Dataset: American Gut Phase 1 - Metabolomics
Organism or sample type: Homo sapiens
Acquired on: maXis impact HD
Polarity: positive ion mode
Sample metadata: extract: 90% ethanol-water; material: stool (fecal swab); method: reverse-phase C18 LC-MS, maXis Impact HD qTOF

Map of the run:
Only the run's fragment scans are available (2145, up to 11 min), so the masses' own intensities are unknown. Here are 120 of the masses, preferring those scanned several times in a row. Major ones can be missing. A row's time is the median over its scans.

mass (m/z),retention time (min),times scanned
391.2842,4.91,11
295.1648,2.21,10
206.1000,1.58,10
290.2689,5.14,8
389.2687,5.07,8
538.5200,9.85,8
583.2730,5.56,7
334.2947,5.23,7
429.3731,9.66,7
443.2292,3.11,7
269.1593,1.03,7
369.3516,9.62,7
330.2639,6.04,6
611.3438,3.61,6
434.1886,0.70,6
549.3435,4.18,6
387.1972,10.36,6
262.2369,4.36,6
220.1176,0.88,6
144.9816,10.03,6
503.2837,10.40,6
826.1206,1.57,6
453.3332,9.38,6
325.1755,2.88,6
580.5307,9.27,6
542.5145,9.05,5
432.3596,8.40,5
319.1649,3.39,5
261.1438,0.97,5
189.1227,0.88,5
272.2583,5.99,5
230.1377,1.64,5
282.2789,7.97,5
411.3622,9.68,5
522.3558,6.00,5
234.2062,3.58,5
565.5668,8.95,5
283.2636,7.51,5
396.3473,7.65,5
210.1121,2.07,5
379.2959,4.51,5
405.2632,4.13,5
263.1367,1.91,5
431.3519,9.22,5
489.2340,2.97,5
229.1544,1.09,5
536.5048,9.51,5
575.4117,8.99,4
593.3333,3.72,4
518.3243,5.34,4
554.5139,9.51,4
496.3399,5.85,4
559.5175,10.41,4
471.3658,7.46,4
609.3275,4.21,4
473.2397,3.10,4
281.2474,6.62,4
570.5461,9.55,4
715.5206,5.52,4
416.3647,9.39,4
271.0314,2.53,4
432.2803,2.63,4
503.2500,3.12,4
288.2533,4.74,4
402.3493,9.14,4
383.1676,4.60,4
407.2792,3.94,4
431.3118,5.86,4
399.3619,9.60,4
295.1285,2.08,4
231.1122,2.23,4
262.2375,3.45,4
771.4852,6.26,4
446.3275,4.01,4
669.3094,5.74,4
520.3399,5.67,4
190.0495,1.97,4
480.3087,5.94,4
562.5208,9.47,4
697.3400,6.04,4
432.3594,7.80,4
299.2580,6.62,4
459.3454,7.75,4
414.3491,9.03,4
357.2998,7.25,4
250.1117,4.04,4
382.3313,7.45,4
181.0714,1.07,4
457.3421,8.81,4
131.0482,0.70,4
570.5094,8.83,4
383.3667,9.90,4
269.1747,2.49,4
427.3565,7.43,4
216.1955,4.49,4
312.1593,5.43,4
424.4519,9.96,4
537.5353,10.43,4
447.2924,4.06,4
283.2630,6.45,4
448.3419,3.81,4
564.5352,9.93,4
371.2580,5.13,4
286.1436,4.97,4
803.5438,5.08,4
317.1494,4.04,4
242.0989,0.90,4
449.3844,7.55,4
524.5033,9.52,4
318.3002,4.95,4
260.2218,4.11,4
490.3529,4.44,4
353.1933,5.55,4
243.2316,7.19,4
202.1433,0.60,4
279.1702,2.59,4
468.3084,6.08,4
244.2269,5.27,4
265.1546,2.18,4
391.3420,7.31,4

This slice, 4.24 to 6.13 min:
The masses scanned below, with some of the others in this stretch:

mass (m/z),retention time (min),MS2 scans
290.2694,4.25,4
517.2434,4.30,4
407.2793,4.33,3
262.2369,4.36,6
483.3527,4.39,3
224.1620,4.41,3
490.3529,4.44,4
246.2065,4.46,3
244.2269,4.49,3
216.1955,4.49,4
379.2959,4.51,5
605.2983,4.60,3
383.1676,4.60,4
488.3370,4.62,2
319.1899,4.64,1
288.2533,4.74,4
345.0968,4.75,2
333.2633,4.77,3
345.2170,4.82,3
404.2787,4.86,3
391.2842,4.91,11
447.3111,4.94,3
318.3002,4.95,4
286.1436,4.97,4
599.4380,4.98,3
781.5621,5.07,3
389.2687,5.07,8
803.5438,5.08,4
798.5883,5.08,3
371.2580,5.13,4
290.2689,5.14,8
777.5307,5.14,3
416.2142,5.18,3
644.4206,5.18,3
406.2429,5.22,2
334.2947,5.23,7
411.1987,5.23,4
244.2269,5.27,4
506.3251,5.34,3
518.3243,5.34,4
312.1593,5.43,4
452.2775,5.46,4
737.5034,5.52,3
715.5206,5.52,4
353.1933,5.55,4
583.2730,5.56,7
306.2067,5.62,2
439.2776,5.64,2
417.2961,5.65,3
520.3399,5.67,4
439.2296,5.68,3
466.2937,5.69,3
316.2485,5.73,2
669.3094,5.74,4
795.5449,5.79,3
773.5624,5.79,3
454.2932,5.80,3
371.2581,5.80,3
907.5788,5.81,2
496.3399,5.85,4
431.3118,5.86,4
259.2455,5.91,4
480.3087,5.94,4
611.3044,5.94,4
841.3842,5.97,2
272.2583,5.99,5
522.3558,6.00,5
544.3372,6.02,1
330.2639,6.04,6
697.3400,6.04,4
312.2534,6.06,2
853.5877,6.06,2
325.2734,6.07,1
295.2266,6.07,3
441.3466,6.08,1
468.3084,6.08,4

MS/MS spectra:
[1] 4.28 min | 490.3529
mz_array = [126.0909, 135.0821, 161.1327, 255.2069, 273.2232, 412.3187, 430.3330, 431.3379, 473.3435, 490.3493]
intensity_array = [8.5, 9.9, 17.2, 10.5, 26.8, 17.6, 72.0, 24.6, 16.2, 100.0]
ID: Tentative composition C29H48NO5+.

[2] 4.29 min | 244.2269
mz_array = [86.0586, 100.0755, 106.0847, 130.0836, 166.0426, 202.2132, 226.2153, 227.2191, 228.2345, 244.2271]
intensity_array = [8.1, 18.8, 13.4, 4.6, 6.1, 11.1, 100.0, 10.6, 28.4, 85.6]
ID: Neutral losses: H2O to 226.2153. Ion C14H30NO2+, likely [M+H]+ of C14H29NO2; structure open. A better scan would help confirm this.
Candidates for C14H29NO2 [M+H]+, with the chance of each:
CCCCCCC(O)CCCN1CCOCC1 (in silico), p=0.08
other, p=0.92

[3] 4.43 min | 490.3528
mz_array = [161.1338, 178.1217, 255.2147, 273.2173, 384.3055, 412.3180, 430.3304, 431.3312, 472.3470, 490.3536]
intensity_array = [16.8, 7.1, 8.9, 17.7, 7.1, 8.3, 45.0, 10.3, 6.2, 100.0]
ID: Neutral losses: C2H4O2 to 430.3304. Assigned ions: 430.3304 C27H44NO3+, 412.3180 C27H42NO2+, 178.1217 C11H16NO+. Composition C29H48NO5+; not identified further.

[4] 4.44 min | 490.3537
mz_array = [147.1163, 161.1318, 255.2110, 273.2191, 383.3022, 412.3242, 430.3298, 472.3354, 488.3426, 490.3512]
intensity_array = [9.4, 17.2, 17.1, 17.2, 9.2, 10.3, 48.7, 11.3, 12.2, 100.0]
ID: Composition C29H48NO5+; not identified further. A better scan would help confirm this.

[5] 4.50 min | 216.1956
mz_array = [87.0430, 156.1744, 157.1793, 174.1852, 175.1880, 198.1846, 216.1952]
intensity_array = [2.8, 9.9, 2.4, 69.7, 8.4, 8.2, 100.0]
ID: Ion C12H26NO2+, likely [M+H]+ of C12H25NO2; structure open. Class: Carboxylic acids and derivatives.
Candidates for C12H25NO2 [M+H]+, with the chance of each:
CCCCCCCCN(CCO)C(C)=O (in silico), p=0.20
other, p=0.80

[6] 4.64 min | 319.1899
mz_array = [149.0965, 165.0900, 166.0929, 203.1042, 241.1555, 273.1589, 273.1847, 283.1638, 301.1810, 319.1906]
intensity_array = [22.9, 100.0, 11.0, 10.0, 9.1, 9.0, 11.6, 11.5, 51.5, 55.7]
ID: Composition C19H27O4+; not identified further.

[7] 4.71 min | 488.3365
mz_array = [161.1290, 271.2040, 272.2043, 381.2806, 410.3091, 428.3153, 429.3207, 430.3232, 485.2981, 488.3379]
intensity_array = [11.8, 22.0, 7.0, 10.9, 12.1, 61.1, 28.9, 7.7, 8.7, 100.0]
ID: Fragments: 428.3153 C27H42NO3+, 271.2040 C19H27O+. Composition C29H46NO5+; not identified further.

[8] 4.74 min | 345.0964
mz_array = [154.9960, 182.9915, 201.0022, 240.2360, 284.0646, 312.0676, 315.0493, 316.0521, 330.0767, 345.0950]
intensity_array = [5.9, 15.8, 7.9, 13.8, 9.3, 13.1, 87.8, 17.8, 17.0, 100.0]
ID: Tentative composition C18H17O7+. This spectrum alone may not be enough to confirm it.

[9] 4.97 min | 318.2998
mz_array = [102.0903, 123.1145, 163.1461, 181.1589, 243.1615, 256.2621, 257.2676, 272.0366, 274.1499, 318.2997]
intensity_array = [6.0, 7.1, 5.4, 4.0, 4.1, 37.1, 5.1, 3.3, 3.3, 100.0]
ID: Composition C18H40NO3+; not identified further. Class: Organonitrogen compounds.

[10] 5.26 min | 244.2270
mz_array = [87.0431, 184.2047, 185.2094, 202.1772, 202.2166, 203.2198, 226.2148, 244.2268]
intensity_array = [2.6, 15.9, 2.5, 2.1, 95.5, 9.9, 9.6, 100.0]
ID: Ion C14H30NO2+, likely [M+H]+ of C14H29NO2; structure open. Class: Carboxylic acids and derivatives.
Candidates for C14H29NO2 [M+H]+, with the chance of each:
CCCCCCCCCCN(CCO)C(C)=O (in silico), p=0.21
other, p=0.79

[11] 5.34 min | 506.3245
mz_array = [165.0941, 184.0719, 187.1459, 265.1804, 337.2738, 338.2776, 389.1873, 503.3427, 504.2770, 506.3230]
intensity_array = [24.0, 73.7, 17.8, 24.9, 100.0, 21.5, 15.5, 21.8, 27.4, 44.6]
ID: Composition C25H49NO7P+; not identified further. A better scan would help confirm this.

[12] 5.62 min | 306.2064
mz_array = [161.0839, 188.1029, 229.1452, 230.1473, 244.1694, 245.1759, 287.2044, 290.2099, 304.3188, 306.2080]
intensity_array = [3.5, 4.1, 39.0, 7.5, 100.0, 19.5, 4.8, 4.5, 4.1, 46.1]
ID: Ion C18H28NO3+, likely [M+H]+ of C18H27NO3; structure open.

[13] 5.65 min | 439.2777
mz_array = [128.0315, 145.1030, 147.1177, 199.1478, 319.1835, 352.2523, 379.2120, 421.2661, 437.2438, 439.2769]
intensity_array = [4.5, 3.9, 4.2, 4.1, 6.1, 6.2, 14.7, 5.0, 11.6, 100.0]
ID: Neutral losses: H2O to 421.2661. Composition C21H40N2NaO6+; not identified further. Another ion of the same compound would help confirm this.

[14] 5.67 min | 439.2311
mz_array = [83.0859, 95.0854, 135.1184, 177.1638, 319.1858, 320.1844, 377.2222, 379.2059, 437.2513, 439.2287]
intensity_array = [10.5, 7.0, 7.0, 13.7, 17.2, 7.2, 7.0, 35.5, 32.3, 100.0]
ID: Tentative composition C21H36NaO8+. A better scan would help confirm this.

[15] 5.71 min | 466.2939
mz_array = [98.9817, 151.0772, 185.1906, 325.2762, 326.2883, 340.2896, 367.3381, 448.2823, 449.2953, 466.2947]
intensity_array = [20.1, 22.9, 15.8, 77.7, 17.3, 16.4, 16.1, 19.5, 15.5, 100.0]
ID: Neutral losses: H2O to 448.2823. Tentative formulas, best first: C29H40NO4+ 0.29. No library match.

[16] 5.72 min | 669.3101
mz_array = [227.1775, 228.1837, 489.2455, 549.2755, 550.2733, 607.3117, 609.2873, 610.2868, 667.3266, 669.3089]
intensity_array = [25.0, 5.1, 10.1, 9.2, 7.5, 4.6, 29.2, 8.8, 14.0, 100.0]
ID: Neutral losses: C2H4O2 to 609.2873, C6H12O6 to 489.2455. Tentative composition C31H50NaO14+.

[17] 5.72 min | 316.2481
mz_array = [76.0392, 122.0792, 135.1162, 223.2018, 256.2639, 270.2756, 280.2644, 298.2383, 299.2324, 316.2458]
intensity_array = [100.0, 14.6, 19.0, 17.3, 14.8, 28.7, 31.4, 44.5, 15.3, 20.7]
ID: Peaks explained: 135.1162 C10H15+, 76.0392 C2H6NO2+. Composition C17H34NO4+; not identified further.

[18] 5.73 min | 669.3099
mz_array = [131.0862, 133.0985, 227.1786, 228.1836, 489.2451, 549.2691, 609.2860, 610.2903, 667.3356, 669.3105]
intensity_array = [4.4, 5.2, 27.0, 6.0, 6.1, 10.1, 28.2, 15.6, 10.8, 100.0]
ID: Neutral losses: C2H4O2 to 609.2860, C6H12O6 to 489.2451. Tentative composition C31H50NaO14+.

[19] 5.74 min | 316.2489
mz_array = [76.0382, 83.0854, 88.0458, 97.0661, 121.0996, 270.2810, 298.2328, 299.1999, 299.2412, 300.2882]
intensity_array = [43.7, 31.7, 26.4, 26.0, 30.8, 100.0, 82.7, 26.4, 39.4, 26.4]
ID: Composition C17H34NO4+; not identified further. A better scan would help confirm this. Much of the strong signal is not assigned to this ion.

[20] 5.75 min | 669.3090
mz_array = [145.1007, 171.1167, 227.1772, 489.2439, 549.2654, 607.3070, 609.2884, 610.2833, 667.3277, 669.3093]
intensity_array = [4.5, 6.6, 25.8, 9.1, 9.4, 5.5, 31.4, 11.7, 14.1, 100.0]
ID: Neutral losses: C6H12O6 to 489.2439. Tentative composition C31H50NaO14+.

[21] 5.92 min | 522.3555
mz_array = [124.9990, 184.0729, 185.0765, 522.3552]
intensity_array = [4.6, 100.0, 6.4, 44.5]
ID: Composition C26H53NO7P+; not identified further. Class: Glycerophospholipids.

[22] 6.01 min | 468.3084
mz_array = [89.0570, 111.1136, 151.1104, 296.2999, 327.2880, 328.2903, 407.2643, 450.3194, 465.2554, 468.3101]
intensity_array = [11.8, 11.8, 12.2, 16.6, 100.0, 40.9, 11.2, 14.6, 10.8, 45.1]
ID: lysophosphatidylethanolamine; LPE 17:0; C22H46NO7P; [M+H]+.

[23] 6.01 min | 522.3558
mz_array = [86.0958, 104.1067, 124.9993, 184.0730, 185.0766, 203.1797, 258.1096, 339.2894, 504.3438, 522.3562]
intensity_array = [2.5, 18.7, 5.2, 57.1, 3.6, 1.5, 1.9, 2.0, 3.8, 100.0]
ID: lysophosphatidylcholine; LPC 18:1; C26H52NO7P; [M+H]+.

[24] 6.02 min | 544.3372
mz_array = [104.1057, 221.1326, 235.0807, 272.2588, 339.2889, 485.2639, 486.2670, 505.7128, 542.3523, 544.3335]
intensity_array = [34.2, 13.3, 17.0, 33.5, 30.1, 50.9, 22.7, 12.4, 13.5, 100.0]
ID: Elutes with scan 23, and the two masses fit one molecule, C26H52NO7P, as [M+H]+ there and [M+Na]+ here. That would make the ion C26H52NNaO7P+.

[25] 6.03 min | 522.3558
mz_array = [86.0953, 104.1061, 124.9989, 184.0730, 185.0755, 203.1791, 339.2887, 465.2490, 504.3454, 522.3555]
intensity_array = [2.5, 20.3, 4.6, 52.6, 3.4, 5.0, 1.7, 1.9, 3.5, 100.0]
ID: LPC 18:1, C26H52NO7P, [M+H]+; lysophosphatidylcholine by its class-specific fragments.

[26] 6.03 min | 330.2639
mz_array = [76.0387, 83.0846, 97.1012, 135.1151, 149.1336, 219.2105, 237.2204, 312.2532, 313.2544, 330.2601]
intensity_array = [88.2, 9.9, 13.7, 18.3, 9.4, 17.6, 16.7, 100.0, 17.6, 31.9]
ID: Losses: H2O (water) to 312.2532. C18H35NO4, seen as [M+H]+. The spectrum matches 3-hydroxyhexadecanoyl glycine, CCCCCCCCCCCCCC(O)CC(=O)NCC(=O)O (MSI level 2). Chain, branch and double-bond positions are not determined. (Organic acids and derivatives > Carboxylic acids and derivatives)

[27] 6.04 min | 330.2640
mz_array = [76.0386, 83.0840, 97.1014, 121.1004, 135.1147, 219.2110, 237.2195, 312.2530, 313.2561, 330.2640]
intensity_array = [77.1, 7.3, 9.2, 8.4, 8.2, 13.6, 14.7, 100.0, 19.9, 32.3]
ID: The precursor loses H2O (water) to 312.2530. Level 2: 3-hydroxyhexadecanoyl glycine | C18H35NO4 | [M+H]+ | CCCCCCCCCCCCCC(O)CC(=O)NCC(=O)O Chain isomers are possible. Compound class: Organic acids and derivatives > Carboxylic acids and derivatives.

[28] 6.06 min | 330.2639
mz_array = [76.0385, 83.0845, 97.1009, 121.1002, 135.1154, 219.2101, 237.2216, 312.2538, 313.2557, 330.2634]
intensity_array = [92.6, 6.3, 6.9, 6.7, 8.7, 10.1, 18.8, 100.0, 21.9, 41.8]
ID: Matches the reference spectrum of 3-hydroxyhexadecanoyl glycine. Formula C18H35NO4, ion [M+H]+, structure C(C)CCCCCCCCCCCC(O)CC(=O)NCC(=O)O. Chain isomers are possible. Belongs to Organic acids and derivatives / Carboxylic acids and derivatives.

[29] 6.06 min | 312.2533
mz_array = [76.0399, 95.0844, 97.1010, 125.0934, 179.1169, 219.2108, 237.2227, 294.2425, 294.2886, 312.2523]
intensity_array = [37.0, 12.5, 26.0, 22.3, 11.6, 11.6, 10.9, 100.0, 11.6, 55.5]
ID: Elutes with scan 26, and together they fit one molecule, C18H35NO4, as [M+H]+ there and [M+H-H2O]+ here. That would make the ion C18H34NO3+.

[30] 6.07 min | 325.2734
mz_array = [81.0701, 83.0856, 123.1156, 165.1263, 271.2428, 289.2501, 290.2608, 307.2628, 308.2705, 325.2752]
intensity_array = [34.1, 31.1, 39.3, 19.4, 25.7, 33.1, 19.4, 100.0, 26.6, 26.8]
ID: Composition C20H37O3+; not identified further.

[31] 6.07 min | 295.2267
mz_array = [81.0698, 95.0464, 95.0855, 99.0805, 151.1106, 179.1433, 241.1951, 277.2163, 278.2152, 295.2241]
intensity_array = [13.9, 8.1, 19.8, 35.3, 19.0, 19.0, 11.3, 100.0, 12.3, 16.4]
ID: Assigned ions: 277.2163 C18H29O2+, 99.0805 C6H11O+. Composition C18H31O3+; not identified further.

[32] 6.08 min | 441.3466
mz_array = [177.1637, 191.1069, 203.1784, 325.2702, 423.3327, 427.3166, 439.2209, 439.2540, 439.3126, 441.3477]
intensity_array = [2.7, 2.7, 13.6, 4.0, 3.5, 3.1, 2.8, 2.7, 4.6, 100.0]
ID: Tentative composition C28H45N2O2+. A better scan would help confirm this.

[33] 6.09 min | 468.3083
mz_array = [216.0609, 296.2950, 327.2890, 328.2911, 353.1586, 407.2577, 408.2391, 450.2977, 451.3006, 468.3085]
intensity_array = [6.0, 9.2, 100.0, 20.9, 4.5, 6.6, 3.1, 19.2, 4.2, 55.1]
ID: Fragments: 450.2977 C22H45NO6P+, 327.2890 C20H39O3+, 296.2950 C19H38NO+. Fragments are those of a lysophosphatidylethanolamine. Mass fits LPE 17:0, C22H46NO7P, as [M+H]+.

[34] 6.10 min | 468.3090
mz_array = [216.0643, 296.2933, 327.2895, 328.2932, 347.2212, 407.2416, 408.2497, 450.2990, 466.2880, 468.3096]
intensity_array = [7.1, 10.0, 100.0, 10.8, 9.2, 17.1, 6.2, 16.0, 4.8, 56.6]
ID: Lipid: LPE 17:0 (C22H46NO7P, [M+H]+).

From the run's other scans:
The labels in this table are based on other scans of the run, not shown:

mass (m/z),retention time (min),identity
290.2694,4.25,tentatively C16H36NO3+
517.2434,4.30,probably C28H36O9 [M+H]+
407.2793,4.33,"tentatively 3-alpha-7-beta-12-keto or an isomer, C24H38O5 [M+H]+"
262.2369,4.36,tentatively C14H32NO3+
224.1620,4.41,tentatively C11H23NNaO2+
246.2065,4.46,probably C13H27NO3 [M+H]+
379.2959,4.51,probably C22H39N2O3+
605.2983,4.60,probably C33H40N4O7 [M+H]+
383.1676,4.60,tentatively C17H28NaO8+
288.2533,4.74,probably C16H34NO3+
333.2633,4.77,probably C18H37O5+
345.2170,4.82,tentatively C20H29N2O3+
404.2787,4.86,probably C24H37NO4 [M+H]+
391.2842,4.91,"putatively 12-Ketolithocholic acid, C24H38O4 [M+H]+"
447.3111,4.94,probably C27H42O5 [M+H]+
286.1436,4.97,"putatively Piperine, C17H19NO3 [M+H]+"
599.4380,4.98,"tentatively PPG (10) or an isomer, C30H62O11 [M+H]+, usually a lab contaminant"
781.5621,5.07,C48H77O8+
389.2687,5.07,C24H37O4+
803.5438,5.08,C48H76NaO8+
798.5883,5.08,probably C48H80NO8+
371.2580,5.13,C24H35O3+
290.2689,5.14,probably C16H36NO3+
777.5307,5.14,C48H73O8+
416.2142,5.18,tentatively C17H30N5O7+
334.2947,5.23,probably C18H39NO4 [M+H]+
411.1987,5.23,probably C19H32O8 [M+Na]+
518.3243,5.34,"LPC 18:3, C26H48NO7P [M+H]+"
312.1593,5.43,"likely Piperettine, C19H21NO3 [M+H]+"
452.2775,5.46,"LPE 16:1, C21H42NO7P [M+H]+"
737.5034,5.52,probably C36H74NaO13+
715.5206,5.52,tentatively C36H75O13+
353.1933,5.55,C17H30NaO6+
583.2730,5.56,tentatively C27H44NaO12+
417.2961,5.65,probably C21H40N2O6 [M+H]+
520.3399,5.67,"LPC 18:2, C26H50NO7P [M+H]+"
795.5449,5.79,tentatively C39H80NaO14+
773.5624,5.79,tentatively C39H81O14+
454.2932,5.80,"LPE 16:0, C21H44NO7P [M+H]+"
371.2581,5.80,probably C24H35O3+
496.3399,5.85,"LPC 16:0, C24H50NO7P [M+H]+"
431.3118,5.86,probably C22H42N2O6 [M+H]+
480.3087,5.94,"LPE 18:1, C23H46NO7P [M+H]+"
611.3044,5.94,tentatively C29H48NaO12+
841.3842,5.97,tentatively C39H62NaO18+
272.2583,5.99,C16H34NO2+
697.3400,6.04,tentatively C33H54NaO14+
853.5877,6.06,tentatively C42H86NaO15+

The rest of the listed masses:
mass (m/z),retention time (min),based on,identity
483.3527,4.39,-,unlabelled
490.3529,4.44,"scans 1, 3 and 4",tentatively C29H48NO5+
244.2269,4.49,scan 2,probably C14H29NO2 [M+H]+
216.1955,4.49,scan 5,probably C12H25NO2 [M+H]+
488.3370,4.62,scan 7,C29H46NO5+
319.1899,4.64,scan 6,C19H27O4+
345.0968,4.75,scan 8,tentatively C18H17O7+
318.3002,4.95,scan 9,C18H40NO3+
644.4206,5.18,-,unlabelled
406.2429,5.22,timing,probably [M+NH4]+ of the molecule that gives 411.1987 (C19H32O8)
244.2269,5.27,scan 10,probably C14H29NO2 [M+H]+
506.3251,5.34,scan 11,probably C25H49NO7P+
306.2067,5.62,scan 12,probably C18H27NO3 [M+H]+
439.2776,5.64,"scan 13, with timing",probably [M+Na]+ of the molecule that gives 417.2961 (C21H40N2O6)
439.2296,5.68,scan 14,tentatively C21H36NaO8+
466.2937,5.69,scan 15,unlabelled
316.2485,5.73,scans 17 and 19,probably C17H34NO4+
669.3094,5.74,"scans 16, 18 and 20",tentatively C31H50NaO14+
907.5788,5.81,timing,probably [2M+H]+ of the molecule that gives 454.2932 (LPE 16:0)
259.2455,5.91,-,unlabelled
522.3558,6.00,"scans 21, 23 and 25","LPC 18:1, C26H52NO7P [M+H]+"
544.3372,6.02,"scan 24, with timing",probably [M+Na]+ of the molecule that gives 522.3558 (LPC 18:1)
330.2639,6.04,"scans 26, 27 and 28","putatively 3-hydroxyhexadecanoyl glycine or an isomer, C18H35NO4 [M+H]+"
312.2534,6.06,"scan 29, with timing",probably [M+H-H2O]+ of the molecule that gives 330.2639 (putatively 3-hydroxyhexadecanoyl glycine or an isomer)
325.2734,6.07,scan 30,C20H37O3+
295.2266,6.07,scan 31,C18H31O3+
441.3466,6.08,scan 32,tentatively C28H45N2O2+
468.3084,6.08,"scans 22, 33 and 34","LPE 17:0, C22H46NO7P [M+H]+"

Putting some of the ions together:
- At 5.23 min, 2 masses probably come from one molecule, C19H32O8: 411.1987 [M+Na]+ and 406.2429 [M+NH4]+.
- At 5.65 min, 2 masses probably come from one molecule, C21H40N2O6: 417.2961 [M+H]+ and 439.2776 [M+Na]+.
- At 5.80 min, 2 masses probably come from one molecule, LPE 16:0 (C21H44NO7P): 454.2932 [M+H]+ and 907.5788 [2M+H]+.
- At 6.00 min, 2 masses probably come from one molecule, LPC 18:1 (C26H52NO7P): 522.3558 [M+H]+ and 544.3372 [M+Na]+.
- At 6.04 min, 2 masses probably come from one molecule, putatively 3-hydroxyhexadecanoyl glycine or an isomer (C18H35NO4): 330.2639 [M+H]+ and 312.2534 [M+H-H2O]+.